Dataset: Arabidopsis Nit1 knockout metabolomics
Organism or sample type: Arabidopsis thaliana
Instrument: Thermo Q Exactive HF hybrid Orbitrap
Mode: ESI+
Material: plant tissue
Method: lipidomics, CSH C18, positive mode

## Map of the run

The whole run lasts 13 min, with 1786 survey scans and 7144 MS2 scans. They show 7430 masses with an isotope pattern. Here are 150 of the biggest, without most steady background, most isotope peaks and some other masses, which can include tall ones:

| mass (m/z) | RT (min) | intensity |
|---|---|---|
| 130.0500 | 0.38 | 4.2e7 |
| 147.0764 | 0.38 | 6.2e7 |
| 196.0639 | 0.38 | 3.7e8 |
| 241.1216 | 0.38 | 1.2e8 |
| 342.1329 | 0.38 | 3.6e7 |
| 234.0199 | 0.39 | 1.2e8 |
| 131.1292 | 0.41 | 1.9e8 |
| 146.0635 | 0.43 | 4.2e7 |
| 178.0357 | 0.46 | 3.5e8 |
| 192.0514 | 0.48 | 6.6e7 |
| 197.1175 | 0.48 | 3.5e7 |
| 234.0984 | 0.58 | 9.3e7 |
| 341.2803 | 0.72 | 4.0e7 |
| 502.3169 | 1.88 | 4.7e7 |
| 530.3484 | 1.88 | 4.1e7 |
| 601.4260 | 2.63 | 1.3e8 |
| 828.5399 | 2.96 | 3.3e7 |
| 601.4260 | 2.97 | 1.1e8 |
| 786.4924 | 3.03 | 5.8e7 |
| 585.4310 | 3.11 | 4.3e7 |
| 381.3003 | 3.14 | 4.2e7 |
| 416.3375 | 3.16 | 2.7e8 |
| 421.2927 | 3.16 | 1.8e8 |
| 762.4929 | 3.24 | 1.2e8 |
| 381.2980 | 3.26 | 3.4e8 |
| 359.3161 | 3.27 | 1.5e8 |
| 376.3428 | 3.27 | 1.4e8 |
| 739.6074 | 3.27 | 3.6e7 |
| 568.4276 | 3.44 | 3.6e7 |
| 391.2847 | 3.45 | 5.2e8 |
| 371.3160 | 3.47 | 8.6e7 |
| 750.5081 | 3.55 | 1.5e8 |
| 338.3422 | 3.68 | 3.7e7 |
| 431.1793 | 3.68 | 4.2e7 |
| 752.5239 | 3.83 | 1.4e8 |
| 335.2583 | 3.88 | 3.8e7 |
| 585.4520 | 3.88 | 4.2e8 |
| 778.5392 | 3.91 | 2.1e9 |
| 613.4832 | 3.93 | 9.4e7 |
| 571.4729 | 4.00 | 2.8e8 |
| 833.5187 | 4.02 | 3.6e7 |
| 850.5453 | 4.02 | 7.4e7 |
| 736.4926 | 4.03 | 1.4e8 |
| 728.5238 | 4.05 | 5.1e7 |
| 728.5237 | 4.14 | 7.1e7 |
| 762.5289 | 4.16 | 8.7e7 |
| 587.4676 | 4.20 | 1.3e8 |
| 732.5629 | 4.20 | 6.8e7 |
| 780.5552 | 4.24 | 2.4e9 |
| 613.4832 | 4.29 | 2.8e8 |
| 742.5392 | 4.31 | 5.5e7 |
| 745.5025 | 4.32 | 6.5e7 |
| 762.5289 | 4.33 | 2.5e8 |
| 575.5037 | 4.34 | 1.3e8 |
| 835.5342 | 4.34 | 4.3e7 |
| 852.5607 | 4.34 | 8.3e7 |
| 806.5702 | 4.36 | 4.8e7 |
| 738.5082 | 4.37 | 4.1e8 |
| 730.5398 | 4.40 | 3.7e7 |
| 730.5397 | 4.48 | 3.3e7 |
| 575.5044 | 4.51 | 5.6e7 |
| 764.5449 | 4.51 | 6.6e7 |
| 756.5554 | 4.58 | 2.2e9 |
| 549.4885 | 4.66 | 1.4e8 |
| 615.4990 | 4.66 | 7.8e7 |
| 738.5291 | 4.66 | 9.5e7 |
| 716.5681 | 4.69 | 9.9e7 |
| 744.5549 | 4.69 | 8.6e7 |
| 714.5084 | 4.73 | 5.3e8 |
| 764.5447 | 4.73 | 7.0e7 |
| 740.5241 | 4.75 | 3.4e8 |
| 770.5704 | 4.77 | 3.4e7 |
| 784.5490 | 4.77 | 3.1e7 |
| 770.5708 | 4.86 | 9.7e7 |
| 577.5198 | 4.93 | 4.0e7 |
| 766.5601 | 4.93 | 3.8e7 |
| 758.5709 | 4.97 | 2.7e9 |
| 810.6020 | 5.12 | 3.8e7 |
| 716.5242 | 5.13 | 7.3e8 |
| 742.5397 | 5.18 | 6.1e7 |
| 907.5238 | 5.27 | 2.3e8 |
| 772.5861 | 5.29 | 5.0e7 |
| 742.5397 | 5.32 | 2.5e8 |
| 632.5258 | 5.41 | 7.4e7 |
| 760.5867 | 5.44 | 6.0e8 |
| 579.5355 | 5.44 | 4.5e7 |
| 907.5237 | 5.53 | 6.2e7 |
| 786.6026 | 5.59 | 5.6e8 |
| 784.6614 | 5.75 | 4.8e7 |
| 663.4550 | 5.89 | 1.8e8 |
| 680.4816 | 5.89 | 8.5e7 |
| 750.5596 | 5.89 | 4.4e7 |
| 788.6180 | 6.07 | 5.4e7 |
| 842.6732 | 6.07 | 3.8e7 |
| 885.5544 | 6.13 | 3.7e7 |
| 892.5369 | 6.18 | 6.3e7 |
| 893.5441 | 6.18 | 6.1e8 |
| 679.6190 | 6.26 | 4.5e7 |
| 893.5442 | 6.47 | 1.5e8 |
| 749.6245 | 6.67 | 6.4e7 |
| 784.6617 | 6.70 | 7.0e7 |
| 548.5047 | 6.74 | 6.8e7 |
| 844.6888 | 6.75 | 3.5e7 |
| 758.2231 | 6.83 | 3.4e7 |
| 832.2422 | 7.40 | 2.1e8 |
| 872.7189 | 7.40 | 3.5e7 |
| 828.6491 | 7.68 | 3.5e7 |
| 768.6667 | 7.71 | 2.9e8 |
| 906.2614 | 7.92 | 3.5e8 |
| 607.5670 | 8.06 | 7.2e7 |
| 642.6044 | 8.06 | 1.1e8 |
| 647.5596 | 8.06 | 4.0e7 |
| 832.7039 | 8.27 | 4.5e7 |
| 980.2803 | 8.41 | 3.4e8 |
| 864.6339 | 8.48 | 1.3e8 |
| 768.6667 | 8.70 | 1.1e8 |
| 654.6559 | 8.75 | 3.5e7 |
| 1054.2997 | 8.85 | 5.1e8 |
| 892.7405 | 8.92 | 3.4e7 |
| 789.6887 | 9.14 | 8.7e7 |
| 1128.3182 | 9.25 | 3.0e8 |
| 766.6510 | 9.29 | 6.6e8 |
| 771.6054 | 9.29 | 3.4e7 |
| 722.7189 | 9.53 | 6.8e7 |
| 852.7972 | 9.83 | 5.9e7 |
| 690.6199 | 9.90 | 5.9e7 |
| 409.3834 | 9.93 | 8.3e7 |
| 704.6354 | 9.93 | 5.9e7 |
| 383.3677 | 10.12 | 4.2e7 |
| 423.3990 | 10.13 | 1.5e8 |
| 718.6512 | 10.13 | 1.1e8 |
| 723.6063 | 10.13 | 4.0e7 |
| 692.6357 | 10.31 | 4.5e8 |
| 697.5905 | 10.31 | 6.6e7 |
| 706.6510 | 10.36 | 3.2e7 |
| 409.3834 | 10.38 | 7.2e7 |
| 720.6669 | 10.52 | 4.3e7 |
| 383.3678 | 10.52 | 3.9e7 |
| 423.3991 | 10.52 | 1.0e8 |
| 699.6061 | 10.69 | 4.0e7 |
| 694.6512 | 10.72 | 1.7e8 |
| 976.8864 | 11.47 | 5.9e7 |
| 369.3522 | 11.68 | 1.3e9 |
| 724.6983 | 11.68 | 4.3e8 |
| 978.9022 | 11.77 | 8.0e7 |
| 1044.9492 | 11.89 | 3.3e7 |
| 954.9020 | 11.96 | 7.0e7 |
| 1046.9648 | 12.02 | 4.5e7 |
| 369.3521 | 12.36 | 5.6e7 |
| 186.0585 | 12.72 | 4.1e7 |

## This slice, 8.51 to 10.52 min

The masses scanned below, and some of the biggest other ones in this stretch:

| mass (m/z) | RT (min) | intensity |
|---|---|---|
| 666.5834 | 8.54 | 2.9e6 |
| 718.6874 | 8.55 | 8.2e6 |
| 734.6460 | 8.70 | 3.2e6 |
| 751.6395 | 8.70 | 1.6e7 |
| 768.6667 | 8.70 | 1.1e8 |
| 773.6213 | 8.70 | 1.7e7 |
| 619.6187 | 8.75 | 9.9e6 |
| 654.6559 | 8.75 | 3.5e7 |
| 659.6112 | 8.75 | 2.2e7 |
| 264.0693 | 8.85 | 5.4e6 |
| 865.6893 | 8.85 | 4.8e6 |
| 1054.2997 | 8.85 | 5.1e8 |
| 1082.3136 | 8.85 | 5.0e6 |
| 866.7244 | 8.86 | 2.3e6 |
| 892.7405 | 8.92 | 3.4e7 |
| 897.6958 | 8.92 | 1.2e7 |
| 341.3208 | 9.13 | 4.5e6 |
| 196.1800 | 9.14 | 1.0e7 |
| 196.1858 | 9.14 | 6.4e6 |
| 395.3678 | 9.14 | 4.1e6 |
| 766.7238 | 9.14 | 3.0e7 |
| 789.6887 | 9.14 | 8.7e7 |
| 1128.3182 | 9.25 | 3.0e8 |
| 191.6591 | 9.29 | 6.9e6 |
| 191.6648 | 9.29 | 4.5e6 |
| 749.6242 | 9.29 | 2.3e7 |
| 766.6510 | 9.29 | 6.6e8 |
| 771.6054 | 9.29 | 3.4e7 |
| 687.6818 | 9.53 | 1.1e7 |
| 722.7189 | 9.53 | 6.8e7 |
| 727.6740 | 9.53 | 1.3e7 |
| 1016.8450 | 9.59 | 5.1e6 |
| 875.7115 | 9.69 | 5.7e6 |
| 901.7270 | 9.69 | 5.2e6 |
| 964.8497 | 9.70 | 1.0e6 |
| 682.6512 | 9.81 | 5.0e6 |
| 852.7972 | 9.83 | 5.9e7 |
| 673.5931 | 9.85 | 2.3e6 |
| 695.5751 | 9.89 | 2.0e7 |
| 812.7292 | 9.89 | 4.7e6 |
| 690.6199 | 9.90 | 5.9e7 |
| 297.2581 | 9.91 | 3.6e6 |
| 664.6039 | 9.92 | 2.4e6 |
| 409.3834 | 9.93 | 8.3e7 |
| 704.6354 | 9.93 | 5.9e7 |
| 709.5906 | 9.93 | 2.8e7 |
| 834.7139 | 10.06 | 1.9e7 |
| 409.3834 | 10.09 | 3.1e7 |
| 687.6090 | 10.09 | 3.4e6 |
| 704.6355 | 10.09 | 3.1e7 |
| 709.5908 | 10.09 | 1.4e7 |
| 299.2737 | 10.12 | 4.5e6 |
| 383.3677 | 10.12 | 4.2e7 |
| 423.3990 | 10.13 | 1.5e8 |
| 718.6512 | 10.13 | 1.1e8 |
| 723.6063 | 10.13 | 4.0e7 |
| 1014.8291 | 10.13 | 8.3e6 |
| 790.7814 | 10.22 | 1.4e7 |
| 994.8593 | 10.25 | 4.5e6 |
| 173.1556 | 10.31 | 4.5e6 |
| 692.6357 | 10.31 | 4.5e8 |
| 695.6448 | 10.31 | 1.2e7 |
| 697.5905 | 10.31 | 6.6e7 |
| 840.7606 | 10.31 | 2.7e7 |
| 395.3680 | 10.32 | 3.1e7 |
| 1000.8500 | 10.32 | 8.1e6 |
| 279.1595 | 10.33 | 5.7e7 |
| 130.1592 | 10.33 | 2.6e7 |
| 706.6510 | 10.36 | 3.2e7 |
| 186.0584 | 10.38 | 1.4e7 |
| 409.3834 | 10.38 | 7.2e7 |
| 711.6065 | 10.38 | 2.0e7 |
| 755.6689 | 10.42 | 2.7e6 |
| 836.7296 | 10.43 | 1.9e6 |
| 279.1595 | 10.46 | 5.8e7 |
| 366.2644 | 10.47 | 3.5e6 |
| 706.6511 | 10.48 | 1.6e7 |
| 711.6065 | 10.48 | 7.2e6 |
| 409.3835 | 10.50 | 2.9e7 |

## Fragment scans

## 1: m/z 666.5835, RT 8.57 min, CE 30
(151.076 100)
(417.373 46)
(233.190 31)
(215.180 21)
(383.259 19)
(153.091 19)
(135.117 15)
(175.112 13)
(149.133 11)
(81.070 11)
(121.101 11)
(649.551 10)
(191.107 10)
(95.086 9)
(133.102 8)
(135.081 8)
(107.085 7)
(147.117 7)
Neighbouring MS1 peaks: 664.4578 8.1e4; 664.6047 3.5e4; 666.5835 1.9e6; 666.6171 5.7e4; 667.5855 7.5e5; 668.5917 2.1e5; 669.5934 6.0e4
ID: C44H76NO3+; most likely C44H72O3 as [M+NH4]+. No structure assigned.
Peak formulas, by exact mass:
  417.373: C28H49O2+
  383.259: C25H35O3+
  233.190: C16H25O+
  215.180: C16H23+
  191.107: C12H15O2+
  175.112: C12H15O+
  153.091: C9H13O2+
  151.076: C9H11O2+
  149.133: C11H17+
  147.117: C11H15+
  135.117: C10H15+
  135.081: C9H11O+
  133.102: C10H13+
  107.085: C8H11+
  95.086: C7H11+
  81.070: C6H9+
Possible structures for C44H72O3 [M+NH4]+ (probability):
  CCC=CCC=CCC=CCCCCCC(=O)Oc1cc2c(c(C)c1C)OC(C)(CCCC(C)CCCC(C)CCCC(C)C)CC2 (in silico), p=0.17
  other, p=0.83

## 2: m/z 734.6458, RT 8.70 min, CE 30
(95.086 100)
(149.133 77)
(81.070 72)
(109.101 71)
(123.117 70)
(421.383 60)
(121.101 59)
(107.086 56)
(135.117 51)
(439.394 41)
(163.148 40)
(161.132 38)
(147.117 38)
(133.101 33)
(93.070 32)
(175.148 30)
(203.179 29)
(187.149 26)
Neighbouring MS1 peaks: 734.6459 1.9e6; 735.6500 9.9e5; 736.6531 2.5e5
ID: C49H84NO3+; most likely C49H80O3 as [M+NH4]+. No structure assigned.
Peak formulas, by exact mass:
  439.394: C31H51O+
  421.383: C31H49+
  203.179: C15H23+
  187.149: C14H19+
  175.148: C13H19+
  163.148: C12H19+
  161.132: C12H17+
  149.133: C11H17+
  147.117: C11H15+
  135.117: C10H15+
  133.101: C10H13+
  123.117: C9H15+
  109.101: C8H13+
  107.086: C8H11+
  95.086: C7H11+
  93.070: C7H9+
  81.070: C6H9+
Possible structures for C49H80O3 [M+NH4]+ (probability):
  C=C(CCC(C)C1CCC2(C)C3CCC4C(C)(C)C(OC(=O)CCCCCCCC=CC=CC(O)CC=CCC)CCC45CC35CCC12C)C(C)C, p=0.21
  other, p=0.79

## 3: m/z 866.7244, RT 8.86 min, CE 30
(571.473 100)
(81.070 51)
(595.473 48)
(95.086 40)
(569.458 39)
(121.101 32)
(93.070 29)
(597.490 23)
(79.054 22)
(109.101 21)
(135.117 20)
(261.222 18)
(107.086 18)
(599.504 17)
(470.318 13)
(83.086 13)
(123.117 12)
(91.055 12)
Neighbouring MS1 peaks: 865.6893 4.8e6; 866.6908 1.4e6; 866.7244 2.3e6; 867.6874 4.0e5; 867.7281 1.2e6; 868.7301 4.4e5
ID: [M+NH4]+ of TG 52:7, C55H92O6 (rule-based lipid annotation). Only the total of carbons and double bonds is known.
Peak formulas, by exact mass:
  599.504: C39H67O4+
  597.490: C39H65O4+
  595.473: C39H63O4+
  571.473: C37H63O4+
  569.458: C37H61O4+
  470.318: C33H42O2+•
  261.222: C18H29O+
  135.117: C10H15+
  123.117: C9H15+
  109.101: C8H13+
  107.086: C8H11+
  95.086: C7H11+
  93.070: C7H9+
  91.055: C7H7+
  83.086: C6H11+
  81.070: C6H9+
  79.054: C6H7+

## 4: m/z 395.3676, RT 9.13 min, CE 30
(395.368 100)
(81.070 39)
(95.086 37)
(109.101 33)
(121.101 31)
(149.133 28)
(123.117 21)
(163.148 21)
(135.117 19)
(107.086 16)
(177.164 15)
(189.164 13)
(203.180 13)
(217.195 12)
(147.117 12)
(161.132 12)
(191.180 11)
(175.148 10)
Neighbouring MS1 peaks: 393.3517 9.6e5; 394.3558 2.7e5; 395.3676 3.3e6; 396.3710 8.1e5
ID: The ion is C29H47+. Likely class: Steroids and steroid derivatives.
Peak formulas, by exact mass:
  395.368: C29H47+ (precursor)
  217.195: C16H25+
  203.180: C15H23+
  191.180: C14H23+
  189.164: C14H21+
  177.164: C13H21+
  175.148: C13H19+
  163.148: C12H19+
  161.132: C12H17+
  149.133: C11H17+
  147.117: C11H15+
  135.117: C10H15+
  123.117: C9H15+
  109.101: C8H13+
  107.086: C8H11+
  95.086: C7H11+
  81.070: C6H9+

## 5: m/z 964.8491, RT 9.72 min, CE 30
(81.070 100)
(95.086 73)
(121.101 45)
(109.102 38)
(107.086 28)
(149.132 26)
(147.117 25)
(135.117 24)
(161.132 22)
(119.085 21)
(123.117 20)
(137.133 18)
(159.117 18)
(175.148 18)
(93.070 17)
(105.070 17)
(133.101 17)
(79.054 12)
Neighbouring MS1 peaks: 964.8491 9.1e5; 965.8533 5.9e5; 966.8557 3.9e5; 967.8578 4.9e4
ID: Fragments with one fitting formula: 161.132 C12H17+, 159.117 C12H15+, 147.117 C11H15+, 137.133 C10H17+, 135.117 C10H15+, 133.101 C10H13+, 123.117 C9H15+, 119.085 C9H11+, 109.102 C8H13+, 107.086 C8H11+, 105.070 C8H9+, 95.086 C7H11+, 93.070 C7H9+, 81.070 C6H9+, 79.054 C6H7+.

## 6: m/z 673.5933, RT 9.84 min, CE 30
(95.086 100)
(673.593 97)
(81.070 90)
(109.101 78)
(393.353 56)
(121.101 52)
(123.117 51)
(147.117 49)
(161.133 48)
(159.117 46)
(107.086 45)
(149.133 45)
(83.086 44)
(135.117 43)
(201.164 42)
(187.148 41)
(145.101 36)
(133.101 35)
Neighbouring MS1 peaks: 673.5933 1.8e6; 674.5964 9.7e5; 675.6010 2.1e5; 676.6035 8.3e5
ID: Best ion formula, uncertain: C47H77O2+. This ion alone may not settle the call.
Peak formulas, by exact mass:
  673.593: C47H77O2+ (precursor)
  393.353: C29H45+
  201.164: C15H21+
  187.148: C14H19+
  161.133: C12H17+
  159.117: C12H15+
  149.133: C11H17+
  147.117: C11H15+
  145.101: C11H13+
  135.117: C10H15+
  133.101: C10H13+
  123.117: C9H15+
  109.101: C8H13+
  107.086: C8H11+
  95.086: C7H11+
  83.086: C6H11+
  81.070: C6H9+

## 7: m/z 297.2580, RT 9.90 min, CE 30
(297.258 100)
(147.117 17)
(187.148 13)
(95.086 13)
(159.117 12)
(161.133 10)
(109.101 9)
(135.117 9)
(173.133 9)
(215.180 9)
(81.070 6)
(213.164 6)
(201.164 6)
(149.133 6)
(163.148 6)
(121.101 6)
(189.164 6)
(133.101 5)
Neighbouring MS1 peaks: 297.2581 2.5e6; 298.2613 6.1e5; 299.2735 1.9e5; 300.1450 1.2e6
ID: The ion is C22H33+.
Peak formulas, by exact mass:
  297.258: C22H33+ (precursor)
  215.180: C16H23+ (C6H10 lost)
  213.164: C16H21+ (C6H12 lost)
  201.164: C15H21+ (C7H12 lost)
  189.164: C14H21+
  187.148: C14H19+
  173.133: C13H17+
  163.148: C12H19+
  161.133: C12H17+
  159.117: C12H15+
  149.133: C11H17+
  147.117: C11H15+
  135.117: C10H15+
  133.101: C10H13+
  109.101: C8H13+
  95.086: C7H11+
  81.070: C6H9+

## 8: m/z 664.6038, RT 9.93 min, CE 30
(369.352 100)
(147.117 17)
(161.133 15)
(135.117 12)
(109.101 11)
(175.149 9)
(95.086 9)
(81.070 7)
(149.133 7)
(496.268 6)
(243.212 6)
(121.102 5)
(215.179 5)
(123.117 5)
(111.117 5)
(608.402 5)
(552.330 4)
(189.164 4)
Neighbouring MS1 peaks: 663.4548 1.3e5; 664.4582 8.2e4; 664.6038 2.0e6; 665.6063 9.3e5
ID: Lipid: CE 18:3 (C45H74O2, [M+NH4]+).
Peak formulas, by exact mass:
  369.352: C27H45+
  243.212: C18H27+
  215.179: C16H23+
  189.164: C14H21+
  175.149: C13H19+
  161.133: C12H17+
  149.133: C11H17+
  147.117: C11H15+
  135.117: C10H15+
  123.117: C9H15+
  111.117: C8H15+
  109.101: C8H13+
  95.086: C7H11+
  81.070: C6H9+

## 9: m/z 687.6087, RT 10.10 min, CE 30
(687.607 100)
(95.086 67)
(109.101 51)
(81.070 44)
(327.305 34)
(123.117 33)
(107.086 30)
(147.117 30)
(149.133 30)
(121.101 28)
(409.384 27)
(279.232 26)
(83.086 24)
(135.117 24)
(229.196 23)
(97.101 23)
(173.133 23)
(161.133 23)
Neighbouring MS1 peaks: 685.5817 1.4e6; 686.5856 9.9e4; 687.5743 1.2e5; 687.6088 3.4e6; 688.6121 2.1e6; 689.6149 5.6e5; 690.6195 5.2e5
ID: Best ion formula, uncertain: C48H79O2+. This ion alone may not settle the call.
Peak formulas, by exact mass:
  687.607: C48H79O2+ (precursor)
  409.384: C30H49+
  327.305: C24H39+
  279.232: C18H31O2+
  229.196: C17H25+
  173.133: C13H17+
  161.133: C12H17+
  149.133: C11H17+
  147.117: C11H15+
  135.117: C10H15+
  123.117: C9H15+
  109.101: C8H13+
  107.086: C8H11+
  97.101: C7H13+
  95.086: C7H11+
  83.086: C6H11+
  81.070: C6H9+

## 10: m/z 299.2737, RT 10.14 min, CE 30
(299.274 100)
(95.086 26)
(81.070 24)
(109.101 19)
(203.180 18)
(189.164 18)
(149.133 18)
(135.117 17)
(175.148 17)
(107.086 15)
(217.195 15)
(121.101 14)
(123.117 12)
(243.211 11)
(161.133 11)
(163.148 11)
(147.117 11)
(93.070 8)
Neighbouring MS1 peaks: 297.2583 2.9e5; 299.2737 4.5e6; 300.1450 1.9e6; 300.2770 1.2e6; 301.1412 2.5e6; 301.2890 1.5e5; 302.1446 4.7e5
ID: The ion is C22H35+.
Peak formulas, by exact mass:
  299.274: C22H35+ (precursor)
  243.211: C18H27+ (C4H8 lost)
  217.195: C16H25+ (C6H10 lost)
  203.180: C15H23+ (C7H12 lost)
  189.164: C14H21+
  175.148: C13H19+
  163.148: C12H19+
  161.133: C12H17+
  149.133: C11H17+
  147.117: C11H15+
  135.117: C10H15+
  123.117: C9H15+
  109.101: C8H13+
  107.086: C8H11+
  95.086: C7H11+
  93.070: C7H9+
  81.070: C6H9+

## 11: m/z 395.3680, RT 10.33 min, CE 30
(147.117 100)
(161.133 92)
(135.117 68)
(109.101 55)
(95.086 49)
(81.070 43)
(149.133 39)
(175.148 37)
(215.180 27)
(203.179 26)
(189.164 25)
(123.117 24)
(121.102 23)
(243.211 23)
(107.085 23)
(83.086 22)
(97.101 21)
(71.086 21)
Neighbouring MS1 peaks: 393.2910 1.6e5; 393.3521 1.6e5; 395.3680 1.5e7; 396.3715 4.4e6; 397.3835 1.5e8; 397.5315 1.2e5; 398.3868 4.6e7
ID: The ion is C29H47+. Likely class: Steroids and steroid derivatives.
Peak formulas, by exact mass:
  243.211: C18H27+
  215.180: C16H23+
  203.179: C15H23+
  189.164: C14H21+
  175.148: C13H19+
  161.133: C12H17+
  149.133: C11H17+
  147.117: C11H15+
  135.117: C10H15+
  123.117: C9H15+
  109.101: C8H13+
  107.085: C8H11+
  97.101: C7H13+
  95.086: C7H11+
  83.086: C6H11+
  81.070: C6H9+
  71.086: C5H11+

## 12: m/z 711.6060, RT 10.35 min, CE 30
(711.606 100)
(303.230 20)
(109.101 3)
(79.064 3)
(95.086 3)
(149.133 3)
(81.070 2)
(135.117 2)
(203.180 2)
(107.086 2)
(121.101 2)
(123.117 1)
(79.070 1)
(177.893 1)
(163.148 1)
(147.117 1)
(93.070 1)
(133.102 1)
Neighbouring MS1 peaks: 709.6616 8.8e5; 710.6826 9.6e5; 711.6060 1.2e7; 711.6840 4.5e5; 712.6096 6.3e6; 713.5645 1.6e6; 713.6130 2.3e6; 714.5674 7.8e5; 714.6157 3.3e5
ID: C48H80NaO2+; most likely C48H80O2 as [M+Na]+. No structure assigned. Likely class: Steroids and steroid derivatives. This ion alone may not settle the call.
Peak formulas, by exact mass:
  711.606: C48H80NaO2+ (precursor)
  303.230: C18H32NaO2+
  203.180: C15H23+
  163.148: C12H19+
  149.133: C11H17+
  147.117: C11H15+
  135.117: C10H15+
  133.102: C10H13+
  123.117: C9H15+
  109.101: C8H13+
  107.086: C8H11+
  95.086: C7H11+
  93.070: C7H9+
  81.070: C6H9+

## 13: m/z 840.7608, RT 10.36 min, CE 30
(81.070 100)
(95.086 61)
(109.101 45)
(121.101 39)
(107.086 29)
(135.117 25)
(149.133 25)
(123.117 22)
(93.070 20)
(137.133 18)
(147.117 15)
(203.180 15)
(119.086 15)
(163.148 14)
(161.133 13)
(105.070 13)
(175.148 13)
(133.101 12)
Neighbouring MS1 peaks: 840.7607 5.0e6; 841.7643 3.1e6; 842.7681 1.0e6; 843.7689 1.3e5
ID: C58H98NO2+; most likely C58H94O2 as [M+NH4]+. No structure assigned.
Peak formulas, by exact mass:
  203.180: C15H23+
  175.148: C13H19+
  163.148: C12H19+
  161.133: C12H17+
  149.133: C11H17+
  147.117: C11H15+
  137.133: C10H17+
  135.117: C10H15+
  133.101: C10H13+
  123.117: C9H15+
  119.086: C9H11+
  109.101: C8H13+
  107.086: C8H11+
  105.070: C8H9+
  95.086: C7H11+
  93.070: C7H9+
  81.070: C6H9+

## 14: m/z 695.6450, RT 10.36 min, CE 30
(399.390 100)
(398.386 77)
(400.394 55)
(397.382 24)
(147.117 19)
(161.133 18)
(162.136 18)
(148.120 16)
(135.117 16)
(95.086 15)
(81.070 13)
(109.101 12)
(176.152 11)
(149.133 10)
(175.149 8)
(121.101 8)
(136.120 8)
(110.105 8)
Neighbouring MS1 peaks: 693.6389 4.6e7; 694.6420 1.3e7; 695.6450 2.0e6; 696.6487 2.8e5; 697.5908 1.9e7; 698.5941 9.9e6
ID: Fragments with one fitting formula: 161.133 C12H17+, 149.133 C11H17+, 147.117 C11H15+, 135.117 C10H15+, 109.101 C8H13+, 95.086 C7H11+, 81.070 C6H9+.

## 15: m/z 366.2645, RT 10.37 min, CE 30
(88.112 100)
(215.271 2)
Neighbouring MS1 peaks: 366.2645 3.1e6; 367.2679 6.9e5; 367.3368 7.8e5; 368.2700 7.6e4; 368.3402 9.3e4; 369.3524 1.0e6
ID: The ion is C21H36NO4+.
Peak formulas, by exact mass:
  88.112: C5H14N+

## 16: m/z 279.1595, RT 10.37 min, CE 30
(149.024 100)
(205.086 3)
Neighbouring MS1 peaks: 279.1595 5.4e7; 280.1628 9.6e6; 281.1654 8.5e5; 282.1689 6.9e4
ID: [M+H]+ of C16H22O4; a weak lead is Dibutyl phthalate, CCCCOC(=O)c1ccccc1C(=O)OCCCC or something close to it. Likely class: Benzene and substituted derivatives.
Peak formulas, by exact mass:
  149.024: C8H5O3+
Possible structures for C16H22O4 [M+H]+ (probability):
  Dibutyl phthalate, CCCCOC(=O)c1ccccc1C(=O)OCCCC, p=0.48
  Diisobutyl phthalate, CC(C)COC(=O)c1ccccc1C(=O)OCC(C)C, p=0.07
  Octyl hydrogen phthalate, CCCCCCCCOC(=O)c1ccccc1C(=O)O, p=0.05
  Butyl isobutyl phthalate, CCCCOC(=O)c1ccccc1C(=O)OCC(C)C, p=0.03
  other, p=0.37

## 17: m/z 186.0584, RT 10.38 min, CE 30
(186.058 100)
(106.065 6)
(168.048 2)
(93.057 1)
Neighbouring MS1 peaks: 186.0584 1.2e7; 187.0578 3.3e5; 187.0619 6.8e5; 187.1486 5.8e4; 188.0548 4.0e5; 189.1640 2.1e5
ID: Best ion formula, uncertain: C8H12NO2S+. The call may need more than this one scan.
Peak formulas, by exact mass:
  186.058: C8H12NO2S+ (precursor)
  168.048: C8H10NOS+ (H2O lost)
  106.065: C7H8N+ (CH4O2S lost)
  93.057: C6H7N+•

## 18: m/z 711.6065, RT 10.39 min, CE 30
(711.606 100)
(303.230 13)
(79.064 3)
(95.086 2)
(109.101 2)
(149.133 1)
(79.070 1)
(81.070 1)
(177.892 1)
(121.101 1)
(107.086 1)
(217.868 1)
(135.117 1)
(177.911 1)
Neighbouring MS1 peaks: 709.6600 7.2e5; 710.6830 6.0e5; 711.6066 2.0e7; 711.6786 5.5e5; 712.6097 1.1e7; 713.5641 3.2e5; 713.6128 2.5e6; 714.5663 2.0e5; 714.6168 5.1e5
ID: C48H80NaO2+; most likely C48H80O2 as [M+Na]+. No structure assigned. Likely class: Steroids and steroid derivatives. This ion alone may not settle the call.
Peak formulas, by exact mass:
  711.606: C48H80NaO2+ (precursor)
  303.230: C18H32NaO2+
  149.133: C11H17+
  135.117: C10H15+
  109.101: C8H13+
  107.086: C8H11+
  95.086: C7H11+
  81.070: C6H9+

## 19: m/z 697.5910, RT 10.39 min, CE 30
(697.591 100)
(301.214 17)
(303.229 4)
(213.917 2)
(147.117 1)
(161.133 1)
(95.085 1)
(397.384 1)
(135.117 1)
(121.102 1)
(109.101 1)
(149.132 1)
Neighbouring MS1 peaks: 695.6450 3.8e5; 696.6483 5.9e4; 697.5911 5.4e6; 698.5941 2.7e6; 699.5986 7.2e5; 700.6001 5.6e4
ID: C47H78NaO2+; most likely C47H78O2 as [M+Na]+. No structure assigned. Likely class: Steroids and steroid derivatives.
Peak formulas, by exact mass:
  697.591: C47H78NaO2+ (precursor)
  397.384: C29H49+
  303.229: C18H32NaO2+
  301.214: C18H30NaO2+
  161.133: C12H17+
  149.132: C11H17+
  147.117: C11H15+
  135.117: C10H15+
  109.101: C8H13+
  95.085: C7H11+

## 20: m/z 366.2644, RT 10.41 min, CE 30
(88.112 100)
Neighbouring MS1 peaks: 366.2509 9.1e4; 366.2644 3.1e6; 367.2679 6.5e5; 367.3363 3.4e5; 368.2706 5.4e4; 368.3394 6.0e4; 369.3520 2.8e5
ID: Best ion formula, uncertain: C21H36NO4+.
Peak formulas, by exact mass:
  88.112: C5H14N+

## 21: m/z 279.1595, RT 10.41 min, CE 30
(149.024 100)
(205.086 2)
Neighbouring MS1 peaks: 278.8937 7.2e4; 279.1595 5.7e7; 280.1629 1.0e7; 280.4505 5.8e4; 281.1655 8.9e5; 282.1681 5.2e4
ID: [M+H]+ of C16H22O4; a weak lead is Dibutyl phthalate, CCCCOC(=O)c1ccccc1C(=O)OCCCC or something close to it. Likely class: Benzene and substituted derivatives.
Peak formulas, by exact mass:
  149.024: C8H5O3+
Possible structures for C16H22O4 [M+H]+ (probability):
  Dibutyl phthalate, CCCCOC(=O)c1ccccc1C(=O)OCCCC, p=0.47
  Diisobutyl phthalate, CC(C)COC(=O)c1ccccc1C(=O)OCC(C)C, p=0.06
  Octyl hydrogen phthalate, CCCCCCCCOC(=O)c1ccccc1C(=O)O, p=0.05
  other, p=0.42

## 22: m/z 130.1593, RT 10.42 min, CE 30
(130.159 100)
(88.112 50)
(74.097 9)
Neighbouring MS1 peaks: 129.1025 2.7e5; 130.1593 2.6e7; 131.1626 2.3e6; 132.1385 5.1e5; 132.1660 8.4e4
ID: The ion is C8H20N+. Likely class: Organonitrogen compounds.
Peak formulas, by exact mass:
  130.159: C8H20N+ (precursor)
  88.112: C5H14N+ (C3H6 lost)
  74.097: C4H12N+ (C4H8 lost)

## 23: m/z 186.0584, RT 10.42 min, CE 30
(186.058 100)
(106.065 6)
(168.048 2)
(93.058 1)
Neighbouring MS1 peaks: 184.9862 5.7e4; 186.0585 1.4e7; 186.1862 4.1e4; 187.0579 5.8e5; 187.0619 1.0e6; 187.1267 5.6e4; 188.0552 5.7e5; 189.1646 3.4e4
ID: Best ion formula, uncertain: C8H12NO2S+. The call may need more than this one scan.
Peak formulas, by exact mass:
  186.058: C8H12NO2S+ (precursor)
  168.048: C8H10NOS+ (H2O lost)
  106.065: C7H8N+ (CH4O2S lost)
  93.058: C6H7N+•

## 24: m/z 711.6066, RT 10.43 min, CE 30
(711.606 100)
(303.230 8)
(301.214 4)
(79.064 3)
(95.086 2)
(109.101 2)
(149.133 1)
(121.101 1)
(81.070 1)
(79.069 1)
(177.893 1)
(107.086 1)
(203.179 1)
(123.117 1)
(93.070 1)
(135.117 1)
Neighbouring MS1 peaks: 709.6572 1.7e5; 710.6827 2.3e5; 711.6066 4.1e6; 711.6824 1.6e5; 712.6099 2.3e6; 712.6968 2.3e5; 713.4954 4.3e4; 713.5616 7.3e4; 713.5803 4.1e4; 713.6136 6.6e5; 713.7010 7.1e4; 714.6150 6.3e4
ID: C48H80NaO2+; most likely C48H80O2 as [M+Na]+. No structure assigned. Likely class: Steroids and steroid derivatives. This ion alone may not settle the call.
Peak formulas, by exact mass:
  711.606: C48H80NaO2+ (precursor)
  303.230: C18H32NaO2+
  301.214: C18H30NaO2+
  203.179: C15H23+
  149.133: C11H17+
  135.117: C10H15+
  123.117: C9H15+
  109.101: C8H13+
  107.086: C8H11+
  95.086: C7H11+
  93.070: C7H9+

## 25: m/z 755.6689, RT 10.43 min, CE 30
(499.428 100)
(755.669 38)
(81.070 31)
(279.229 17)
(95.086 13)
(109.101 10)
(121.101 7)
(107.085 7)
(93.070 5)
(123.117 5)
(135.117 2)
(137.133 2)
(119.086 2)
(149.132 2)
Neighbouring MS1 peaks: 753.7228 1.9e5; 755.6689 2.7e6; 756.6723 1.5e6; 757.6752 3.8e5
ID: C51H88NaO2+; most likely C51H88O2 as [M+Na]+. No structure assigned. This ion alone may not settle the call.
Peak formulas, by exact mass:
  755.669: C51H88NaO2+ (precursor)
  279.229: C16H32NaO2+
  123.117: C9H15+
  109.101: C8H13+
  107.085: C8H11+
  95.086: C7H11+
  93.070: C7H9+
  81.070: C6H9+

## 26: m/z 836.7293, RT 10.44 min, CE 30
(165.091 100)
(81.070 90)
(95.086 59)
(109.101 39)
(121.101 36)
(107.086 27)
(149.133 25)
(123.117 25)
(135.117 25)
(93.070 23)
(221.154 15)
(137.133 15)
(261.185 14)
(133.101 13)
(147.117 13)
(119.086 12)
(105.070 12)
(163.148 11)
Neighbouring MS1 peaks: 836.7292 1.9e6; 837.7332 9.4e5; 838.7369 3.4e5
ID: Fragments with one fitting formula: 165.091 C10H13O2+, 163.148 C12H19+, 149.133 C11H17+, 147.117 C11H15+, 137.133 C10H17+, 135.117 C10H15+, 133.101 C10H13+, 123.117 C9H15+, 119.086 C9H11+, 109.101 C8H13+, 107.086 C8H11+, 105.070 C8H9+, 95.086 C7H11+, 93.070 C7H9+, 81.070 C6H9+.

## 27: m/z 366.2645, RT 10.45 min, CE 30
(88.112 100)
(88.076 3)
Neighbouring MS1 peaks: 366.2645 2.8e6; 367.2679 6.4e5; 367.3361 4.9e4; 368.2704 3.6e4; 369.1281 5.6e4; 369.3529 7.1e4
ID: Best ion formula, uncertain: C21H36NO4+.
Peak formulas, by exact mass:
  88.112: C5H14N+

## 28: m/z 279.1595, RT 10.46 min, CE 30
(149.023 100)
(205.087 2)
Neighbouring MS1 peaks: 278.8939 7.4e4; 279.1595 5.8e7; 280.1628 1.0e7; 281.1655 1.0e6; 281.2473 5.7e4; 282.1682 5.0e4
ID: [M+H]+ of C16H22O4; a weak lead is Dibutyl phthalate, CCCCOC(=O)c1ccccc1C(=O)OCCCC or something close to it.
Peak formulas, by exact mass:
  149.023: C8H5O3+
Possible structures for C16H22O4 [M+H]+ (probability):
  Dibutyl phthalate, CCCCOC(=O)c1ccccc1C(=O)OCCCC, p=0.48
  Diisobutyl phthalate, CC(C)COC(=O)c1ccccc1C(=O)OCC(C)C, p=0.06
  Octyl hydrogen phthalate, CCCCCCCCOC(=O)c1ccccc1C(=O)O, p=0.05
  Butyl isobutyl phthalate, CCCCOC(=O)c1ccccc1C(=O)OCC(C)C, p=0.03
  other, p=0.38

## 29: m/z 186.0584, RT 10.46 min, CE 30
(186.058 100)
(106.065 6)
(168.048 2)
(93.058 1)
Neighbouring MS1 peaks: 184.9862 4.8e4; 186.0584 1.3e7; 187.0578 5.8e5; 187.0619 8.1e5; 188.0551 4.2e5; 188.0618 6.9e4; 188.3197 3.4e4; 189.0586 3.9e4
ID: Best ion formula, uncertain: C8H12NO2S+. The call may need more than this one scan.
Peak formulas, by exact mass:
  186.058: C8H12NO2S+ (precursor)
  168.048: C8H10NOS+ (H2O lost)
  106.065: C7H8N+ (CH4O2S lost)
  93.058: C6H7N+•

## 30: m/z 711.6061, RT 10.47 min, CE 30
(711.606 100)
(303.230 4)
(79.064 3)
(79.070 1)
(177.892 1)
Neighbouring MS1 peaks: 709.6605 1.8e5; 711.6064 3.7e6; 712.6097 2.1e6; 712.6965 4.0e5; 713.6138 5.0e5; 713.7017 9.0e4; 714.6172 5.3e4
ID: The ion is C48H80NaO2+. This ion alone may not settle the call.

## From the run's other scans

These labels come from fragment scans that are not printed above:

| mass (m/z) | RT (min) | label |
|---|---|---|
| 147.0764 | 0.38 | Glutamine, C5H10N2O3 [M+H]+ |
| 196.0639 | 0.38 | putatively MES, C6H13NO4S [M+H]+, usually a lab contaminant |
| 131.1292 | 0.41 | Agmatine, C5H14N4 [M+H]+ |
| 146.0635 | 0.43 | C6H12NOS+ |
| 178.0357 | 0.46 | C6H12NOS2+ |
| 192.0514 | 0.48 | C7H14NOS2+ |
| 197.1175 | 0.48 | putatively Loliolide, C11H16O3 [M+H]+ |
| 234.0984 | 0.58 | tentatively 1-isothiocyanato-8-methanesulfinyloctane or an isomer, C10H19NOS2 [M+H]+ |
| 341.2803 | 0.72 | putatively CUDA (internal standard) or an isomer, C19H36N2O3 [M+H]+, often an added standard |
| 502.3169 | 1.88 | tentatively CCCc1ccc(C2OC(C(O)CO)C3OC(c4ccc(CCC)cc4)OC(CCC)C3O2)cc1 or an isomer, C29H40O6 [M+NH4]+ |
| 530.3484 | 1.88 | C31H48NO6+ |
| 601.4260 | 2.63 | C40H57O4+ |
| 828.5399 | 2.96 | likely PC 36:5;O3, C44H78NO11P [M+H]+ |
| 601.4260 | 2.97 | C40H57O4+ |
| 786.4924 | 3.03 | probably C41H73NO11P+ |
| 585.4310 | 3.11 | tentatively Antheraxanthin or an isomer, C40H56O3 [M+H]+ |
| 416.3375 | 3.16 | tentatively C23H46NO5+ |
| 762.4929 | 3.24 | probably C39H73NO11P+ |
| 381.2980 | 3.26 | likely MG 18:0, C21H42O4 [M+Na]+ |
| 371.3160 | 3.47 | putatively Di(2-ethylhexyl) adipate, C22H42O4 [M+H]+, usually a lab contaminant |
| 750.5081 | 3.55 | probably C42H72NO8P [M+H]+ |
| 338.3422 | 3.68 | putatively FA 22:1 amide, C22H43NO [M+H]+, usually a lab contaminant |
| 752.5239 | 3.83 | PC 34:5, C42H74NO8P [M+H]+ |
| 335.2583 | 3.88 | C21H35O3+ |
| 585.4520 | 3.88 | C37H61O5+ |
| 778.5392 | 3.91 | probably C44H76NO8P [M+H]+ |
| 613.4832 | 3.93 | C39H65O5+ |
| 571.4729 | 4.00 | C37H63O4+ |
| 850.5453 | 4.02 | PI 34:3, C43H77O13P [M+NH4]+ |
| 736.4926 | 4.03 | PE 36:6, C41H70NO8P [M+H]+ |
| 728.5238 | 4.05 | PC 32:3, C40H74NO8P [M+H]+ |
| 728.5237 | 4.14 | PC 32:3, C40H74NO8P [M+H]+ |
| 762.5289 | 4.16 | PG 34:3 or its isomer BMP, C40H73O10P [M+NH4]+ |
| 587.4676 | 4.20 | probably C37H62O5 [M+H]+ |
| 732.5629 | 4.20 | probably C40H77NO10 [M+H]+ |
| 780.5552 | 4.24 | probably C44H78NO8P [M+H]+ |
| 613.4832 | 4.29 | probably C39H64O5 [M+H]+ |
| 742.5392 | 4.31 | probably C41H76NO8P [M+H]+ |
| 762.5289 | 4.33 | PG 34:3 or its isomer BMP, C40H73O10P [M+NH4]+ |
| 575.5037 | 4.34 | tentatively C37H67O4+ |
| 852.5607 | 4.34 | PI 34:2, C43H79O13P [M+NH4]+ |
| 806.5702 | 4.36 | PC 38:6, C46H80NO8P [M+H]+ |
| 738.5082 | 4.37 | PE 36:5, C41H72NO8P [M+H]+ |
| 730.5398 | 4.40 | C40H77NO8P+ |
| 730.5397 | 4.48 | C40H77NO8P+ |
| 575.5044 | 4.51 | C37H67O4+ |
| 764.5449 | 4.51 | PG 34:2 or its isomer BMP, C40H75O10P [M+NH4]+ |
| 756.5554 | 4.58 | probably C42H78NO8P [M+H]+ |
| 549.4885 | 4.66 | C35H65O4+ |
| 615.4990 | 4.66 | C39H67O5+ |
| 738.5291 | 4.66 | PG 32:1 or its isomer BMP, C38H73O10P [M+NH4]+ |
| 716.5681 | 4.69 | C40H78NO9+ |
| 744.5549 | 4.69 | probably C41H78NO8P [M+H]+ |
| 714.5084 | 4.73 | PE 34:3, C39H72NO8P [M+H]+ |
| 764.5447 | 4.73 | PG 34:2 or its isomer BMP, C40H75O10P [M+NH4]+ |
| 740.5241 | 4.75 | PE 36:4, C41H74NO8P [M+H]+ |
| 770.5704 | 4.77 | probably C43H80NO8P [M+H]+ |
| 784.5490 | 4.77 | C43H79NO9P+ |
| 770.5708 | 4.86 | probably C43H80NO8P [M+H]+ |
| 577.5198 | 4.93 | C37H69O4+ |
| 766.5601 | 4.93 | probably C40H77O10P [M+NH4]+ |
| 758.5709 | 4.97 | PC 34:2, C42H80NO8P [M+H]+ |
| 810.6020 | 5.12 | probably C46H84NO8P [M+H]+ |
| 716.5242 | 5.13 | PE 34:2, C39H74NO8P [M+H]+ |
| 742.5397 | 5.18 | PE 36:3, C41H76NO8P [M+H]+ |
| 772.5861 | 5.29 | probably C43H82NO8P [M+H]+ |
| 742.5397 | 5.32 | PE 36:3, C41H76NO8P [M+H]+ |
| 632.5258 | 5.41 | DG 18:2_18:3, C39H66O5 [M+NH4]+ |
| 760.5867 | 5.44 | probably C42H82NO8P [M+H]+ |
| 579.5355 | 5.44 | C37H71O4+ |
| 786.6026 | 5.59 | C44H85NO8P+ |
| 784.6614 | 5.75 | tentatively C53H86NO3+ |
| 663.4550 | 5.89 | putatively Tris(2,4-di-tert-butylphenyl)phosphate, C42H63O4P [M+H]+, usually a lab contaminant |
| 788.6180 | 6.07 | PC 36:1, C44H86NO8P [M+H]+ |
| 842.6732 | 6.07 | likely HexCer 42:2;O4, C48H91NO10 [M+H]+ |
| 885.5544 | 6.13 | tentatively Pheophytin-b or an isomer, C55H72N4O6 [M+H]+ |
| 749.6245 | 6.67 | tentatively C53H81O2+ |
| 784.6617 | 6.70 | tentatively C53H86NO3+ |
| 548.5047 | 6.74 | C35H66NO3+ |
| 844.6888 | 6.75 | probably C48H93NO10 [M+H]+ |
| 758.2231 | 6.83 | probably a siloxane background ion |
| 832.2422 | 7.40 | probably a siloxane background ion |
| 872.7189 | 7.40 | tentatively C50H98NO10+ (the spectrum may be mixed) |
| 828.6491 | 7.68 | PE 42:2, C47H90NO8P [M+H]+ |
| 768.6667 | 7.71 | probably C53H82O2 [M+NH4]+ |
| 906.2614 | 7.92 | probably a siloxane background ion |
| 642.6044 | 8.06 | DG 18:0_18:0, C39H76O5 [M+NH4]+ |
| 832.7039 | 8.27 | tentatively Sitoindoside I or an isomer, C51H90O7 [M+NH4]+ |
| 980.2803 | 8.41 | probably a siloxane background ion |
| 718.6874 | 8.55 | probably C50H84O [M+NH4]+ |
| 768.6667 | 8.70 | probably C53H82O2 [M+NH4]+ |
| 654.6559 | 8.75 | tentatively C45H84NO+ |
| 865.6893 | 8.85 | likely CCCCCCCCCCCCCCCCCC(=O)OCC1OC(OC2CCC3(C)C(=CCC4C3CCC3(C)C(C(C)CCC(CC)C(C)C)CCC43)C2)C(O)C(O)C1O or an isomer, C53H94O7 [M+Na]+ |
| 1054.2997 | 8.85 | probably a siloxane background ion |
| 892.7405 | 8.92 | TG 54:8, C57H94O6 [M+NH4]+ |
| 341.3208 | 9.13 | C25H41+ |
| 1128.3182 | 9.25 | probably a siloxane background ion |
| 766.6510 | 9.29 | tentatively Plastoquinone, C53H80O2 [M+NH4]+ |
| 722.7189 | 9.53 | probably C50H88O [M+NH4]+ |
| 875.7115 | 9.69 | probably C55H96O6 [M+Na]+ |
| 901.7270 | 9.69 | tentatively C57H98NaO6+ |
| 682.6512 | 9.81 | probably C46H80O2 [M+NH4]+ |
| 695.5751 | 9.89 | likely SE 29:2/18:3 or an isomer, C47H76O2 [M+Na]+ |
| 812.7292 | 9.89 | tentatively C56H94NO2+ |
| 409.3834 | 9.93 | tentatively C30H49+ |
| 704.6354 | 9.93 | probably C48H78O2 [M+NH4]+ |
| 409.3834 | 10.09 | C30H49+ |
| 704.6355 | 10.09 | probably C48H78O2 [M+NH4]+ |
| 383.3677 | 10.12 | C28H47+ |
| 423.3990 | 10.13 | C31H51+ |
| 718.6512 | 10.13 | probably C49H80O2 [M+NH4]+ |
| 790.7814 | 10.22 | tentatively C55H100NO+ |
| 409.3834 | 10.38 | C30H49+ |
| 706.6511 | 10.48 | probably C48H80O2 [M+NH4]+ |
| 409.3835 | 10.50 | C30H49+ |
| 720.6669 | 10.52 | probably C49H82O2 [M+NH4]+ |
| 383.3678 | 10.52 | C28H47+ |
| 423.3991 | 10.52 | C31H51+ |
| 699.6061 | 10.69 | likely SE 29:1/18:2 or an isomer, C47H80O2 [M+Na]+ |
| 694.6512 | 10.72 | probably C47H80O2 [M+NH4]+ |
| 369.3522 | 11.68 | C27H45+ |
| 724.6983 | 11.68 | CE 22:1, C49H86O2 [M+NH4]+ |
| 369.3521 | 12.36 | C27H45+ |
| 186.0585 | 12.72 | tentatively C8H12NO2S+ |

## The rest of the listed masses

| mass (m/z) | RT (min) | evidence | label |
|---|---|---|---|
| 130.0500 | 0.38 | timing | probably [M+H-NH3]+ of the molecule that gives 147.0764 (Glutamine) |
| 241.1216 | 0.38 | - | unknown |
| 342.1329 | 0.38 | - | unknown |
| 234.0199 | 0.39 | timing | probably [M+K]+ of the molecule that gives 196.0639 (putatively MES), usually a lab contaminant |
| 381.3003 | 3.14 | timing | probably [M+H-H2O]+ of the molecule that gives 416.3375 (tentatively C23H42O5) |
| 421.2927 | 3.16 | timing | probably [M+Na]+ of the molecule that gives 416.3375 (tentatively C23H42O5) |
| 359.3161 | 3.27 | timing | probably [M+H]+ of the molecule that gives 381.2980 (likely MG 18:0) |
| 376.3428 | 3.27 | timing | probably [M+NH4]+ of the molecule that gives 381.2980 (likely MG 18:0) |
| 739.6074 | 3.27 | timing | probably [2M+Na]+ of the molecule that gives 381.2980 (likely MG 18:0) |
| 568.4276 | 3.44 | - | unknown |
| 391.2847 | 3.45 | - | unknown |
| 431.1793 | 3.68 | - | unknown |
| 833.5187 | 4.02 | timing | probably [M+H]+ of the molecule that gives 850.5453 (PI 34:3) |
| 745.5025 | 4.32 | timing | probably [M+H]+ of the molecule that gives 762.5289 (PG 34:3 or its isomer BMP) |
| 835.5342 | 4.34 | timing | probably [M+H]+ of the molecule that gives 852.5607 (PI 34:2) |
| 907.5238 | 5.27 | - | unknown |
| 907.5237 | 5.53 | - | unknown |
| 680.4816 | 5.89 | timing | probably [M+NH4]+ of the molecule that gives 663.4550 (putatively Tris(2,4-di-tert-butylphenyl)phosphate), usually a lab contaminant |
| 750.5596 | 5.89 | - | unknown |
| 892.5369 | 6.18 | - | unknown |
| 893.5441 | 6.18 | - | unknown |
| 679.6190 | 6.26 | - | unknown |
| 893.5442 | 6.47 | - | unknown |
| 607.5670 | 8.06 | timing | probably [M+H-H2O]+ of the molecule that gives 642.6044 (DG 18:0_18:0) |
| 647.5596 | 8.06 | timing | probably [M+Na]+ of the molecule that gives 642.6044 (DG 18:0_18:0) |
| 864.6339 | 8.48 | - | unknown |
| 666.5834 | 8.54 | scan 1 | probably C44H72O3 [M+NH4]+ |
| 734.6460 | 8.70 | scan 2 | probably C49H80O3 [M+NH4]+ |
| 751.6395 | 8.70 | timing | probably [M+H]+ of the molecule that gives 768.6667 (C53H82O2) |
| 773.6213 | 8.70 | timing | probably [M+Na]+ of the molecule that gives 768.6667 (C53H82O2) |
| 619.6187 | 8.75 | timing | probably [M+H-H2O]+ of the molecule that gives 654.6559 (tentatively C45H80O) |
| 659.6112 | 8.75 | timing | probably [M+Na]+ of the molecule that gives 654.6559 (tentatively C45H80O) |
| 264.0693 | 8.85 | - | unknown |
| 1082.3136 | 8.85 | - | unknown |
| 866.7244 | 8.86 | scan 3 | TG 52:7, C55H92O6 [M+NH4]+ |
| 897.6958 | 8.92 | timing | probably [M+Na]+ of the molecule that gives 892.7405 (TG 54:8) |
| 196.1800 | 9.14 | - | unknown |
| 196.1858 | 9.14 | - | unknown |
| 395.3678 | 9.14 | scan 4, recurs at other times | C29H47+ (perhaps background, or a peak's tail) |
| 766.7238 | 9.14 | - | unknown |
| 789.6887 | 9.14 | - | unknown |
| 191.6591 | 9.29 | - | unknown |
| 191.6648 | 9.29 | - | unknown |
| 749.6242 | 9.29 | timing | probably [M+H]+ of the molecule that gives 766.6510 (tentatively Plastoquinone) |
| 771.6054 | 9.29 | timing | probably [M+Na]+ of the molecule that gives 766.6510 (tentatively Plastoquinone) |
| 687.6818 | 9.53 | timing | probably [M+H-H2O]+ of the molecule that gives 722.7189 (C50H88O) |
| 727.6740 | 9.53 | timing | probably [M+Na]+ of the molecule that gives 722.7189 (C50H88O) |
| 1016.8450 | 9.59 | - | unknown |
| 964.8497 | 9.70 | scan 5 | unknown |
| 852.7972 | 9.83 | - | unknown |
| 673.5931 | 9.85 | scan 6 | tentatively C47H77O2+ |
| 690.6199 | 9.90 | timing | probably [M+NH4]+ of the molecule that gives 695.5751 (likely SE 29:2/18:3 or an isomer) |
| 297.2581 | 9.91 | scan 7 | C22H33+ |
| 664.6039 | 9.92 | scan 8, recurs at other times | CE 18:3, C45H74O2 [M+NH4]+ (perhaps background, or a peak's tail) |
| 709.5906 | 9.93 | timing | probably [M+Na]+ of the molecule that gives 704.6354 (C48H78O2) |
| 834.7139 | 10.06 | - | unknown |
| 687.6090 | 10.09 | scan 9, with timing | probably [M+H]+ of the molecule that gives 704.6355 (C48H78O2) |
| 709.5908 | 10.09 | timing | probably [M+Na]+ of the molecule that gives 704.6355 (C48H78O2) |
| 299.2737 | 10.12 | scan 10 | C22H35+ |
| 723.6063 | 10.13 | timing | probably [M+Na]+ of the molecule that gives 718.6512 (C49H80O2) |
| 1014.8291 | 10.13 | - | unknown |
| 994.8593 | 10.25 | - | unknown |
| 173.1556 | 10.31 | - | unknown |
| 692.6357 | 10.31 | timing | probably [M+NH4]+ of the molecule that gives 697.5905 (C47H78O2) |
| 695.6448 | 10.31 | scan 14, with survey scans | probably an isotope peak of 692.6357 |
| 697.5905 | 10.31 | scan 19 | probably C47H78O2 [M+Na]+ |
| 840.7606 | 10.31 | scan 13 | probably C58H94O2 [M+NH4]+ |
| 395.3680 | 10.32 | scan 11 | C29H47+ |
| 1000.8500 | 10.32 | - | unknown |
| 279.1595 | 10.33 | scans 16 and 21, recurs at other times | tentatively Dibutyl phthalate or an isomer, C16H22O4 [M+H]+, usually a lab contaminant (perhaps background, or a peak's tail) |
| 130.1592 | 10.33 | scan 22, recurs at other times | C8H20N+ (perhaps background, or a peak's tail) |
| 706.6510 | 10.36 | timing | probably [M+NH4]+ of the molecule that gives 711.6065 (C48H80O2) |
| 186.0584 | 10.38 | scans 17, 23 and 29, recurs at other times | tentatively C8H12NO2S+ (perhaps background, or a peak's tail) |
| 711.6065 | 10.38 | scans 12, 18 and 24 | probably C48H80O2 [M+Na]+ |
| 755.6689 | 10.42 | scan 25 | probably C51H88O2 [M+Na]+ |
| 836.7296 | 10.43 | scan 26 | unknown |
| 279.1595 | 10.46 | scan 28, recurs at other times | tentatively Dibutyl phthalate or an isomer, C16H22O4 [M+H]+, usually a lab contaminant (perhaps background, or a peak's tail) |
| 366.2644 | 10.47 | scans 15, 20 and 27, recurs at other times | C21H36NO4+ (perhaps background, or a peak's tail) |
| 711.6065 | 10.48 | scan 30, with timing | probably [M+Na]+ of the molecule that gives 706.6511 (C48H80O2) |
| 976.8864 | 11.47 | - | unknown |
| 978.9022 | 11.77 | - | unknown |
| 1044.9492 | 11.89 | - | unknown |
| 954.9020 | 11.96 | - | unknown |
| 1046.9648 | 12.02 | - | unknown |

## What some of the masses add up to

- At 0.38 min, 2 masses probably come from one molecule, putatively MES (C6H13NO4S), usually a lab contaminant: 196.0639 [M+H]+ and 234.0199 [M+K]+.
- At 0.38 min, 2 masses probably come from one molecule, Glutamine (C5H10N2O3): 147.0764 [M+H]+ and 130.0500 [M+H-NH3]+.
- At 3.16 min, 3 masses probably come from one molecule, C23H42O5: 416.3375 [M+NH4]+, 421.2927 [M+Na]+ and 381.3003 [M+H-H2O]+.
- At 3.26 min, 4 masses probably come from one molecule, likely MG 18:0 (C21H42O4): 381.2980 [M+Na]+, 359.3161 [M+H]+, 376.3428 [M+NH4]+ and 739.6074 [2M+Na]+.
- At 4.02 min, 2 masses probably come from one molecule, PI 34:3 (C43H77O13P): 850.5453 [M+NH4]+ and 833.5187 [M+H]+.
- At 4.33 min, 2 masses probably come from one molecule, PG 34:3 or its isomer BMP (C40H73O10P): 762.5289 [M+NH4]+ and 745.5025 [M+H]+.
- At 4.34 min, 2 masses probably come from one molecule, PI 34:2 (C43H79O13P): 852.5607 [M+NH4]+ and 835.5342 [M+H]+.
- At 5.89 min, 2 masses probably come from one molecule, putatively Tris(2,4-di-tert-butylphenyl)phosphate (C42H63O4P), usually a lab contaminant: 663.4550 [M+H]+ and 680.4816 [M+NH4]+.
- At 8.06 min, 3 masses probably come from one molecule, DG 18:0_18:0 (C39H76O5): 642.6044 [M+NH4]+, 647.5596 [M+Na]+ and 607.5670 [M+H-H2O]+.
- At 8.70 min, 3 masses probably come from one molecule, C53H82O2: 768.6667 [M+NH4]+, 751.6395 [M+H]+ and 773.6213 [M+Na]+.
- At 8.75 min, 3 masses probably come from one molecule, C45H80O: 654.6559 [M+NH4]+, 659.6112 [M+Na]+ and 619.6187 [M+H-H2O]+.
- At 8.92 min, 2 masses probably come from one molecule, TG 54:8 (C57H94O6): 892.7405 [M+NH4]+ and 897.6958 [M+Na]+.
- At 9.29 min, 3 masses probably come from one molecule, tentatively Plastoquinone (C53H80O2): 766.6510 [M+NH4]+, 749.6242 [M+H]+ and 771.6054 [M+Na]+.
- At 9.53 min, 3 masses probably come from one molecule, C50H88O: 722.7189 [M+NH4]+, 727.6740 [M+Na]+ and 687.6818 [M+H-H2O]+.
- At 9.89 min, 2 masses probably come from one molecule, likely SE 29:2/18:3 or an isomer (C47H76O2): 695.5751 [M+Na]+ and 690.6199 [M+NH4]+.
- At 9.93 min, 2 masses probably come from one molecule, C48H78O2: 704.6354 [M+NH4]+ and 709.5906 [M+Na]+.
- At 10.09 min, 3 masses probably come from one molecule, C48H78O2: 704.6355 [M+NH4]+, 687.6090 [M+H]+ and 709.5908 [M+Na]+.
- At 10.13 min, 2 masses probably come from one molecule, C49H80O2: 718.6512 [M+NH4]+ and 723.6063 [M+Na]+.
- At 10.31 min, 2 masses probably come from one molecule, C47H78O2: 697.5905 [M+Na]+ and 692.6357 [M+NH4]+.
- At 10.38 min, 2 masses probably come from one molecule, C48H80O2: 711.6065 [M+Na]+ and 706.6510 [M+NH4]+.
- At 10.48 min, 2 masses probably come from one molecule, C48H80O2: 706.6511 [M+NH4]+ and 711.6065 [M+Na]+.